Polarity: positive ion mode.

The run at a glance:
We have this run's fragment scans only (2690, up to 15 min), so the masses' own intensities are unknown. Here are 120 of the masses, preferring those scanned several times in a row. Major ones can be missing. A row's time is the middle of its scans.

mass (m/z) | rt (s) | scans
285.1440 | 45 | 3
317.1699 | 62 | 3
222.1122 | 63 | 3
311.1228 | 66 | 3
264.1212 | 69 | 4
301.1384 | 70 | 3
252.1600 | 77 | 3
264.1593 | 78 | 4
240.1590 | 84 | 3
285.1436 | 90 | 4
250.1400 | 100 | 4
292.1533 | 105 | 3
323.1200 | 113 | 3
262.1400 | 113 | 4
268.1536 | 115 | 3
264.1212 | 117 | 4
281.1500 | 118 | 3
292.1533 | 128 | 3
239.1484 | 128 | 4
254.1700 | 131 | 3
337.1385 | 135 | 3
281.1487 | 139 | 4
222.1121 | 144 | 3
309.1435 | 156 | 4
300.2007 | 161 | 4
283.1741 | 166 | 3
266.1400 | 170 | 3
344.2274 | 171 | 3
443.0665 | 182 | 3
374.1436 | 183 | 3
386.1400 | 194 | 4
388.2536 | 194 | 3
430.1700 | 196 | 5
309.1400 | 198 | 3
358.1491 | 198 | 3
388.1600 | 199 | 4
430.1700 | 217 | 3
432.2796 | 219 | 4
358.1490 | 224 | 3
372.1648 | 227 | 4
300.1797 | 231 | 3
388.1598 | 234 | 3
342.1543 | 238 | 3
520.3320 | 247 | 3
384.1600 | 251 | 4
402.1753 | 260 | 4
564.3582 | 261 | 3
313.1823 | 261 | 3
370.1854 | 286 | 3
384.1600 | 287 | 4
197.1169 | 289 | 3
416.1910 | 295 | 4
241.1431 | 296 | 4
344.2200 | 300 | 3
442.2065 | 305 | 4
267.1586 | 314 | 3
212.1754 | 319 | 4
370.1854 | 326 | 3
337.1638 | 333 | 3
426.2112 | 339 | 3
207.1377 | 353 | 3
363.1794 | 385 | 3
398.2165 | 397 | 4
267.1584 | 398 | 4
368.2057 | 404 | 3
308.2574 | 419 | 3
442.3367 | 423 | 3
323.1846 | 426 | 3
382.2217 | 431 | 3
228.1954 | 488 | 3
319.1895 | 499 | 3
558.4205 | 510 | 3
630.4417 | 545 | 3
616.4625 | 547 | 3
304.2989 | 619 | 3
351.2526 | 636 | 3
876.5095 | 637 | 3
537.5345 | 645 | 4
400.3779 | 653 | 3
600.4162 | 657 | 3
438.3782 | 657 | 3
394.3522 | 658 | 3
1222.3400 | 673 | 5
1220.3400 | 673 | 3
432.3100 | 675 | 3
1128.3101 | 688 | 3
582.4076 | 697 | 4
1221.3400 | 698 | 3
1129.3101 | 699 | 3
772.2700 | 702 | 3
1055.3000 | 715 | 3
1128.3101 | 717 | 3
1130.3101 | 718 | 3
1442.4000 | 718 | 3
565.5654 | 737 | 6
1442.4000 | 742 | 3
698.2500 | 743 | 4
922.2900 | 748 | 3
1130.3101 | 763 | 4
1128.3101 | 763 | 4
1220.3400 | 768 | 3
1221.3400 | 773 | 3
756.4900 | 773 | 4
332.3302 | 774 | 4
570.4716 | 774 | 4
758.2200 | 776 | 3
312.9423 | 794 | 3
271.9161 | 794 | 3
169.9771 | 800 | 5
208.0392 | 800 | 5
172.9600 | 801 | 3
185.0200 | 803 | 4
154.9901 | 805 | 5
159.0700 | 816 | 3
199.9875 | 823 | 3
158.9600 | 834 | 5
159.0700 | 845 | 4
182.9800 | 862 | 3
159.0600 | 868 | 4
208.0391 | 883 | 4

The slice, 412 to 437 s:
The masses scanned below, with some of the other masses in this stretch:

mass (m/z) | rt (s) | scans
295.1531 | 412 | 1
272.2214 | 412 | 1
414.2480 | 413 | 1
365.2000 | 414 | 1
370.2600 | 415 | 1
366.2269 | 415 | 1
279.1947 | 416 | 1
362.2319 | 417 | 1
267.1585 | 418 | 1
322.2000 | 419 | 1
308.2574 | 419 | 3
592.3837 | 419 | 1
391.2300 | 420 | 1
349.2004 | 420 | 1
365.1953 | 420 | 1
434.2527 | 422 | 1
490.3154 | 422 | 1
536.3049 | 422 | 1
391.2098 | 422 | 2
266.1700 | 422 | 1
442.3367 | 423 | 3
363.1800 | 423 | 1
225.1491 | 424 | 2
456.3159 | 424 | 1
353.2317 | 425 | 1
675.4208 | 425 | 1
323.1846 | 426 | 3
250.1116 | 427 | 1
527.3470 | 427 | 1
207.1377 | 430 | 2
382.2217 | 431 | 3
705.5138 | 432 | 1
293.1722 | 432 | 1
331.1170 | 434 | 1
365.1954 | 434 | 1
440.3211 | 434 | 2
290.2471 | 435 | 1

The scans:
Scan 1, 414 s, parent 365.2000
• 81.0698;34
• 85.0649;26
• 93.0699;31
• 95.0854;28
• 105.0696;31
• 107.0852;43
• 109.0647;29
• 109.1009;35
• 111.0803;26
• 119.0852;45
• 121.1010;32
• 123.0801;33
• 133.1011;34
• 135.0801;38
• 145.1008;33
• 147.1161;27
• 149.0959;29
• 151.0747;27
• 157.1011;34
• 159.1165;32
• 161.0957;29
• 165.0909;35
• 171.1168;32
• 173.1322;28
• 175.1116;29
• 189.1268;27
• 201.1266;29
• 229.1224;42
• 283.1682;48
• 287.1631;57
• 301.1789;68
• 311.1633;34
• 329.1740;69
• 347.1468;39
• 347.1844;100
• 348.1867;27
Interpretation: Reads as calcium adduct ion (CaC16H36NO3Cl+). A better scan would help confirm this.

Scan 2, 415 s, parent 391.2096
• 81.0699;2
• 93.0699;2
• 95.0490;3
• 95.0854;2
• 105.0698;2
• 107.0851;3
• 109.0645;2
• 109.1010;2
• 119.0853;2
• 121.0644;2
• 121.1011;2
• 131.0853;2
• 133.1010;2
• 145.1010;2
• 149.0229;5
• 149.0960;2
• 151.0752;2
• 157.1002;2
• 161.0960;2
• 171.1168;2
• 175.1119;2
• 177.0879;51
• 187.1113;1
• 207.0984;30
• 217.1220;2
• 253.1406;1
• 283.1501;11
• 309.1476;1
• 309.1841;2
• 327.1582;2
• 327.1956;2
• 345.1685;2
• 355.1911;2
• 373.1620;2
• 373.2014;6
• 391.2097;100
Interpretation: Ion formula probably C22H31O6+. A better scan would help confirm this.

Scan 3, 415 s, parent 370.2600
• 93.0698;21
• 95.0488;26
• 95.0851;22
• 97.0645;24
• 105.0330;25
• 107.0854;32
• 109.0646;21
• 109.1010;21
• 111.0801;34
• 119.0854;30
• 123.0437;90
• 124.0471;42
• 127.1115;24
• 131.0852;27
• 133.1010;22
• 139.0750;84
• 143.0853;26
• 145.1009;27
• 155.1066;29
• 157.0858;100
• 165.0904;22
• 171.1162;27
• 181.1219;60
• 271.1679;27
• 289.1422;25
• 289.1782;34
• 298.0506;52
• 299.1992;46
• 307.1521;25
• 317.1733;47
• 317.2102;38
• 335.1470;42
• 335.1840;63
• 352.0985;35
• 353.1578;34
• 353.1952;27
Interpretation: C20H36NO5+; most likely C20H32O5 as [M+NH4]+. No structure assigned.
Peak formulas, by exact mass:
  93.0698 C7H9+
  95.0488 C6H7O+
  95.0851 C7H11+
  97.0645 C6H9O+
  105.0330 C7H5O+
  107.0854 C8H11+
  109.0646 C7H9O+
  109.1010 C8H13+
  111.0801 C7H11O+
  119.0854 C9H11+
  123.0437 C7H7O2+
  127.1115 C8H15O+
  131.0852 C10H11+
  139.0750 C8H11O2+
  143.0853 C11H11+
  155.1066 C9H15O2+
  157.0858 C8H13O3+
  165.0904 C10H13O2+
  171.1162 C13H15+
  181.1219 C11H17O2+
  271.1679 C18H23O2+
  289.1782 C18H25O3+
  299.1992 C20H27O2+
  317.2102 C20H29O3+ (2 H2O + NH3 lost)

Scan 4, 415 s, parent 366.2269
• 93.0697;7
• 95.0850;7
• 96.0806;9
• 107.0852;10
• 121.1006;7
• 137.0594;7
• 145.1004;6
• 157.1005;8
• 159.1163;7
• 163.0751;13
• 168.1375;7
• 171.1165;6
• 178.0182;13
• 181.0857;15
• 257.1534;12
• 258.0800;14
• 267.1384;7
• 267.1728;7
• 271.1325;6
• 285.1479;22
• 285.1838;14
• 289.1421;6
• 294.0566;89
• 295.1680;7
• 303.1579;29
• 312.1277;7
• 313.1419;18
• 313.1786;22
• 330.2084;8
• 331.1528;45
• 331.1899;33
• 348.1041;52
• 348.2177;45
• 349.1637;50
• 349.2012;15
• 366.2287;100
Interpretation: Ion formula probably C20H32NO5+.

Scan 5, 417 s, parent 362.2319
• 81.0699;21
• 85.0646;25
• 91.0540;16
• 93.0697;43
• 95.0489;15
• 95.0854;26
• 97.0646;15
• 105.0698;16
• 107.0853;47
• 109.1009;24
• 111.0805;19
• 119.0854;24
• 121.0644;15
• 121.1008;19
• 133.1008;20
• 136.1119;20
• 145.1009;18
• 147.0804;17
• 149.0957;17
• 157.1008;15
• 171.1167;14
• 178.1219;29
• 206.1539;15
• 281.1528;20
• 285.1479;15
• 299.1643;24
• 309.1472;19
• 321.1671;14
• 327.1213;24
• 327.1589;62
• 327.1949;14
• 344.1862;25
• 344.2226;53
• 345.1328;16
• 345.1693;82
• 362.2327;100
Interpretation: Ion formula probably C21H32NO4+.
Peak formulas, by exact mass:
  81.0699 C6H9+
  85.0646 C5H9O+
  91.0540 C7H7+
  93.0697 C7H9+
  95.0489 C6H7O+
  95.0854 C7H11+
  97.0646 C6H9O+
  105.0698 C8H9+
  107.0853 C8H11+
  109.1009 C8H13+
  111.0805 C7H11O+
  119.0854 C9H11+
  121.0644 C8H9O+
  136.1119 C9H14N+
  147.0804 C10H11O+
  149.0957 C10H13O+
  157.1008 C12H13+
  171.1167 C13H15+
  178.1219 C11H16NO+
  206.1539 C13H20NO+
  281.1528 C19H21O2+
  285.1479 C18H21O3+
  299.1643 C19H23O3+
  327.1949 C21H27O3+ (H2O + NH3 lost)
  362.2327 C21H32NO4+ (precursor)

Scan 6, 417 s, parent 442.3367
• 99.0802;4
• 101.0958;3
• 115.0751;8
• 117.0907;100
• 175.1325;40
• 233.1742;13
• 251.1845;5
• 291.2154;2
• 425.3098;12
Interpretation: Likely PPG (7), CC(O)COC(C)COC(C)COC(C)COC(C)COC(C)COC(C)CO (C21H44O8, [M+NH4]+). Class: Organooxygen compounds.
Peak formulas, by exact mass:
  115.0751 C6H11O2+
  117.0907 C6H13O2+
  175.1325 C9H19O3+
  233.1742 C12H25O4+
  251.1845 C12H27O5+
  425.3098 C21H45O8+ (NH3 lost)
Possible structures for C21H44O8 [M+NH4]+ (probability):
  PPG (7), CC(O)COC(C)COC(C)COC(C)COC(C)COC(C)COC(C)CO 76%
  CC(O)COCC(C)OCC(C)OCC(C)OCC(C)OCC(C)OCC(C)O 4%
  none of these 20%

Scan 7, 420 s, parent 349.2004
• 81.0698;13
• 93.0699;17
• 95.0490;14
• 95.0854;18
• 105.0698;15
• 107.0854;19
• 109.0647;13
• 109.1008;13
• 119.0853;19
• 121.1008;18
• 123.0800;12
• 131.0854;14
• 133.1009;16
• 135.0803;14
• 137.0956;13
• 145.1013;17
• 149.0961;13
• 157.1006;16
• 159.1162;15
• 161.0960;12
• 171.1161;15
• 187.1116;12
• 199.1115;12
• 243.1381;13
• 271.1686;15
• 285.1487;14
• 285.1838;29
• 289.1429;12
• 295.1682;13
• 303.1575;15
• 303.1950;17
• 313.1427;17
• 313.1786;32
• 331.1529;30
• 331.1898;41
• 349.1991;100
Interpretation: C20H29O5+; most likely C20H28O5 as [M+H]+. No structure assigned.
Peak formulas, by exact mass:
  81.0698 C6H9+
  93.0699 C7H9+
  95.0490 C6H7O+
  95.0854 C7H11+
  105.0698 C8H9+
  107.0854 C8H11+
  109.0647 C7H9O+
  109.1008 C8H13+
  119.0853 C9H11+
  123.0800 C8H11O+
  131.0854 C10H11+
  135.0803 C9H11O+
  137.0956 C9H13O+
  149.0961 C10H13O+
  157.1006 C12H13+
  159.1162 C12H15+
  161.0960 C11H13O+
  171.1161 C13H15+
  187.1116 C13H15O+
  199.1115 C14H15O+
  243.1381 C16H19O2+
  271.1686 C18H23O2+ (C2H6O3 lost)
  285.1487 C18H21O3+
  285.1838 C19H25O2+ (CH2O2 + H2O lost)
  289.1429 C17H21O4+ (C3H8O lost)
  295.1682 C20H23O2+ (3 H2O lost)
  303.1575 C18H23O4+ (C2H6O lost)
  303.1950 C19H27O3+ (CH2O2 lost)
  313.1786 C20H25O3+ (2 H2O lost)
  331.1898 C20H27O4+ (H2O lost)
  349.1991 C20H29O5+ (precursor)

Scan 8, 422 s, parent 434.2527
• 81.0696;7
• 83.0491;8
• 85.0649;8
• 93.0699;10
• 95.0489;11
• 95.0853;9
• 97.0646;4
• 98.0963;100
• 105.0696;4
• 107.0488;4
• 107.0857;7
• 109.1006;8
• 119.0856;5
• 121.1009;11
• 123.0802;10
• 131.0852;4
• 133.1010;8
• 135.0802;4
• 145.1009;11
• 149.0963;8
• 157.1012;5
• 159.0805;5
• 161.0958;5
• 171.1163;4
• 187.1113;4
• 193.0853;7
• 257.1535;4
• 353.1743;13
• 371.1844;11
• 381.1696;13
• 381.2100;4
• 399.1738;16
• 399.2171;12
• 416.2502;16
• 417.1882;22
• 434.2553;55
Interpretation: Fragments with one fitting formula: 149.0963 C10H13O+, 123.0802 C8H11O+, 109.1006 C8H13+, 107.0857 C8H11+, 98.0963 C6H12N+, 95.0853 C7H11+, 95.0489 C6H7O+, 93.0699 C7H9+, 85.0649 C5H9O+, 83.0491 C5H7O+, 81.0696 C6H9+. Tentative formulas, best first: C24H36NO6+ 0.38. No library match.

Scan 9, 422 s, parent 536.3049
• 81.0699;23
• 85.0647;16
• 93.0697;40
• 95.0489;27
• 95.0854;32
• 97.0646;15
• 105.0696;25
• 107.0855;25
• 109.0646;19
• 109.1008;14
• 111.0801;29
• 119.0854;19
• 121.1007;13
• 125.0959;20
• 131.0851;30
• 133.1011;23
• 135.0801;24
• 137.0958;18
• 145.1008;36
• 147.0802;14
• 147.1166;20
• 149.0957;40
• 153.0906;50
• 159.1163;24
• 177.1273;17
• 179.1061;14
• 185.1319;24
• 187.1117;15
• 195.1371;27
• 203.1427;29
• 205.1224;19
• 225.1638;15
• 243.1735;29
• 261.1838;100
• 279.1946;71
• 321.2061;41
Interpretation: Tentative formulas, best first: C25H46NO11+ 0.78; C29H46NO6S+ 0.12. Top candidate: [M+NH4]+ of C25H42O11. Assuming C25H46NO11+: assigned ions: 279.1946 C17H27O3+, 261.1838 C17H25O2+, 243.1735 C17H23O+, 225.1638 C17H21+, 205.1224 C13H17O2+, 203.1427 C14H19O+, 195.1371 C12H19O2+, 187.1117 C13H15O+, 185.1319 C14H17+, 179.1061 C11H15O2+, 177.1273 C12H17O+, 159.1163 C12H15+, 153.0906 C9H13O2+, 149.0957 C10H13O+, 147.1166 C11H15+, 147.0802 C10H11O+, 137.0958 C9H13O+, 135.0801 C9H11O+, 131.0851 C10H11+, 125.0959 C8H13O+, 119.0854 C9H11+, 111.0801 C7H11O+, 109.1008 C8H13+, 109.0646 C7H9O+, 107.0855 C8H11+, 105.0696 C8H9+, 97.0646 C6H9O+, 95.0854 C7H11+, 95.0489 C6H7O+, 93.0697 C7H9+, 85.0647 C5H9O+, 81.0699 C6H9+. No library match. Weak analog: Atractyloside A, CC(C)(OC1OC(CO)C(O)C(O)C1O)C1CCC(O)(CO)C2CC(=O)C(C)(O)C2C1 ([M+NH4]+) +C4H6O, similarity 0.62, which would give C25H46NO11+.

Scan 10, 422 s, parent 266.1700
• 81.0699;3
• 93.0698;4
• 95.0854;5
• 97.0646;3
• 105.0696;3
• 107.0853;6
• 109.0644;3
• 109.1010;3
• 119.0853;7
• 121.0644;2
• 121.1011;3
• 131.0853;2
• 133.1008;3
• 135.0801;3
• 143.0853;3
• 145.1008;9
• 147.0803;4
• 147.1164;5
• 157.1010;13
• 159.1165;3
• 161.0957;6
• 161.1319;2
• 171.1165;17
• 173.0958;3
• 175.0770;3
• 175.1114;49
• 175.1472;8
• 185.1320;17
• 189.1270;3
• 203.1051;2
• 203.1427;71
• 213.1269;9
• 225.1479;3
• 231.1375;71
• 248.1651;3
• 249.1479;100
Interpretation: Fragments with one fitting formula: 119.0853 C9H11+, 107.0853 C8H11+, 95.0854 C7H11+. No confident formula. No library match.

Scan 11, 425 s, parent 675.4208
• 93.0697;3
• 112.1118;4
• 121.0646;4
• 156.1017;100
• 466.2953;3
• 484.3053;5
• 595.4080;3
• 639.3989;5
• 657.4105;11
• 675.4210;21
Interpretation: Losses from the precursor: H2O to 657.4105. Tentative formulas, best first: C37H59N2O9+ 0.75. Top candidate: [M+H]+ of C37H58N2O9. Assuming C37H59N2O9+: peaks explained: 657.4105 C37H57N2O8+, 639.3989 C37H55N2O7+, 484.3053 C29H42NO5+, 156.1017 C8H14NO2+. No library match.

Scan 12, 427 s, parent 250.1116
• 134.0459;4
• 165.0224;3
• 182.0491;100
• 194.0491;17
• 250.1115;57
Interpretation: Tentatively N-(3-methylbut-2-enyl)-2-methylsulfanyl-7H-purin-6-amine, CSc1nc(NCC=C(C)C)c2[nH]cnc2n1 (C11H15N5S, [M+H]+).
Peak formulas, by exact mass:
  182.0491 C6H8N5S+ (C5H8 lost)
  194.0491 C7H8N5S+ (C4H8 lost)
  250.1115 C11H16N5S+ (precursor)
Possible structures for C11H15N5S [M+H]+ (probability):
  N-(3-methylbut-2-enyl)-2-methylsulfanyl-7H-purin-6-amine, CSc1nc(NCC=C(C)C)c2[nH]cnc2n1 61%
  none of these 39%

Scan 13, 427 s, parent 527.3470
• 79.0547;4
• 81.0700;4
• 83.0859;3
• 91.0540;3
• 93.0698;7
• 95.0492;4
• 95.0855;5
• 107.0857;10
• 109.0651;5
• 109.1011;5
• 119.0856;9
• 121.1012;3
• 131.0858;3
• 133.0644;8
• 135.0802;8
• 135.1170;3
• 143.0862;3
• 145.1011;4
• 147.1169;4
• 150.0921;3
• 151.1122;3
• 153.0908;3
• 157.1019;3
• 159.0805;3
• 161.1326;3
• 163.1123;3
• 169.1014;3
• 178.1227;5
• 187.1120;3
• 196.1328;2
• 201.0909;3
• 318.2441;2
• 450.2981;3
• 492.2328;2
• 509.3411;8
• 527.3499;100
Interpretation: Fragments with one fitting formula: 161.1326 C12H17+, 153.0908 C9H13O2+, 147.1169 C11H15+, 135.1170 C10H15+, 135.0802 C9H11O+, 119.0856 C9H11+, 109.1011 C8H13+, 107.0857 C8H11+, 95.0855 C7H11+, 95.0492 C6H7O+, 93.0698 C7H9+, 91.0540 C7H7+, 83.0859 C6H11+, 81.0700 C6H9+. Possible markers: 91.0540 (benzyl or tropylium). No confident formula. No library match.

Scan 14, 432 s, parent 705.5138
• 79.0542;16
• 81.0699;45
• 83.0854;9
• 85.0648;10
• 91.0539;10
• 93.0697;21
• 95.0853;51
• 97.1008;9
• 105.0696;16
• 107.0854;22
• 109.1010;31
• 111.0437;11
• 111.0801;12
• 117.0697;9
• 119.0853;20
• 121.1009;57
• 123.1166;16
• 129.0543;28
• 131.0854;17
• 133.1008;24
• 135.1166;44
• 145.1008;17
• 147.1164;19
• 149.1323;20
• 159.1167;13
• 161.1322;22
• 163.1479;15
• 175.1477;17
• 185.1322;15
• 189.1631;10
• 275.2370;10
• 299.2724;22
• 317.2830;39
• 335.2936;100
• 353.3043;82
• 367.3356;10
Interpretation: Tentative formulas, best first: C38H73O11+ 0.82. Top candidate: [M+H]+ of C38H72O11. Assuming C38H73O11+: assigned ions: 367.3356 C27H43+, 353.3043 C22H41O3+, 335.2936 C22H39O2+, 317.2830 C22H37O+, 299.2724 C22H35+, 275.2370 C19H31O+, 189.1631 C14H21+, 185.1322 C14H17+, 175.1477 C13H19+, 163.1479 C12H19+, 161.1322 C12H17+, 159.1167 C12H15+, 149.1323 C11H17+, 147.1164 C11H15+, 135.1166 C10H15+, 131.0854 C10H11+, 129.0543 C6H9O3+, 123.1166 C9H15+, 119.0853 C9H11+, 117.0697 C9H9+, 111.0801 C7H11O+, 111.0437 C6H7O2+, 109.1010 C8H13+, 107.0854 C8H11+, 105.0696 C8H9+, 97.1008 C7H13+, 95.0853 C7H11+, 93.0697 C7H9+, 91.0539 C7H7+, 85.0648 C5H9O+, 83.0854 C6H11+, 81.0699 C6H9+, 79.0542 C6H7+. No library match.

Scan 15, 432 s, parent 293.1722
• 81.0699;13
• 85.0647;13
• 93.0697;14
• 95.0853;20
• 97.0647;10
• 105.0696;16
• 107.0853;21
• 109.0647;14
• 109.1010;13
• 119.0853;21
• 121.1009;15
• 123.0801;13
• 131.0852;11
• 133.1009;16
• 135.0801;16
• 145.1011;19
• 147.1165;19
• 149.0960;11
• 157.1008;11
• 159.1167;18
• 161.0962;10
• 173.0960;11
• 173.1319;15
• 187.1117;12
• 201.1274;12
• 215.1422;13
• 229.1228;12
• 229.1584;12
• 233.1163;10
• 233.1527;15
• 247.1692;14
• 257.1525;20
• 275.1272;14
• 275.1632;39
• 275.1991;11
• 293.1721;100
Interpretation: C15H26NaO4+; most likely C15H26O4 as [M+Na]+. No structure assigned. Another ion of the same compound would help confirm this.
Peak formulas, by exact mass:
  81.0699 C6H9+
  85.0647 C5H9O+
  93.0697 C7H9+
  95.0853 C7H11+
  97.0647 C6H9O+
  105.0696 C8H9+
  107.0853 C8H11+
  109.0647 C7H9O+
  109.1010 C8H13+
  119.0853 C9H11+
  123.0801 C8H11O+
  131.0852 C10H11+
  135.0801 C9H11O+
  147.1165 C11H15+
  149.0960 C10H13O+
  157.1008 C12H13+
  159.1167 C12H15+
  161.0962 C11H13O+
  173.0960 C12H13O+
  173.1319 C13H17+
  187.1117 C13H15O+
  201.1274 C14H17O+
  215.1422 C15H19O+
  233.1527 C15H21O2+
  293.1721 C15H26NaO4+ (precursor)

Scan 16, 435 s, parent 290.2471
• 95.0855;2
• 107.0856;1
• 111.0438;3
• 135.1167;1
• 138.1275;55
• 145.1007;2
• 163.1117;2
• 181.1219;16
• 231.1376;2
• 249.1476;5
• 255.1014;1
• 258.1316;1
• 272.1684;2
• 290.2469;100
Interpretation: Composition C19H32NO+; not identified further. A better scan would help confirm this.
Peak formulas, by exact mass:
  138.1275 C9H16N+
  290.2469 C19H32NO+ (precursor)

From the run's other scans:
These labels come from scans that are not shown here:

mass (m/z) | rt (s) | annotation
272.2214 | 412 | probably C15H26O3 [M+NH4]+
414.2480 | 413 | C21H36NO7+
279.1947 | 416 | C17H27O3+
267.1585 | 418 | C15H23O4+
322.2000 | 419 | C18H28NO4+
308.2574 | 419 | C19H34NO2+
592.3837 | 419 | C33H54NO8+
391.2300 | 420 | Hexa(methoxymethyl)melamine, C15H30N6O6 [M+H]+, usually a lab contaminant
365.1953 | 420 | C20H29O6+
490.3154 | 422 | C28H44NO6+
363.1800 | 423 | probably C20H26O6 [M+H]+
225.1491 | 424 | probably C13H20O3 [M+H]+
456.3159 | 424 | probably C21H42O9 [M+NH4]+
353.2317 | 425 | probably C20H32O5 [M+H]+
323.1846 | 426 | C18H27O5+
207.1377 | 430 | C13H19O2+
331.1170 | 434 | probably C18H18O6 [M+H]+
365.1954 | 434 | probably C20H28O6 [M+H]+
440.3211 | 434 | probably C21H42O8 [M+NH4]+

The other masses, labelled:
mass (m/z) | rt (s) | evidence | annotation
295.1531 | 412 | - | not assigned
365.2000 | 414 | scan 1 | probably a calcium adduct ion
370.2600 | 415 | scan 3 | probably C20H32O5 [M+NH4]+
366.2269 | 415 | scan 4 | tentatively C20H32NO5+
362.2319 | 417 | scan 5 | tentatively C21H32NO4+
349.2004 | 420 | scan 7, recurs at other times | probably C20H28O5 [M+H]+ (perhaps background, or a peak's tail)
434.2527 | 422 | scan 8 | not assigned
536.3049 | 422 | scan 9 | not assigned
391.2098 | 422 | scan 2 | tentatively C22H31O6+
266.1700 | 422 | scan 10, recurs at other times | not assigned (perhaps background, or a peak's tail)
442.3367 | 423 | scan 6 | likely PPG (7), C21H44O8 [M+NH4]+, usually a lab contaminant
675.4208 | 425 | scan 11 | not assigned
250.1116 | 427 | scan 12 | tentatively N-(3-methylbut-2-enyl)-2-methylsulfanyl-7H-purin-6-amine, C11H15N5S [M+H]+
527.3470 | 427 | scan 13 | not assigned
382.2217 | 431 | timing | probably [M+NH4]+ of the molecule that gives 365.1954 (C20H28O6)
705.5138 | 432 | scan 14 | not assigned
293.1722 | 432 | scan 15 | probably C15H26O4 [M+Na]+
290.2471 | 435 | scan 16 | probably C19H32NO+

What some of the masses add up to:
- At 434 s, 2 masses probably come from one molecule, C20H28O6: 365.1954 [M+H]+ and 382.2217 [M+NH4]+.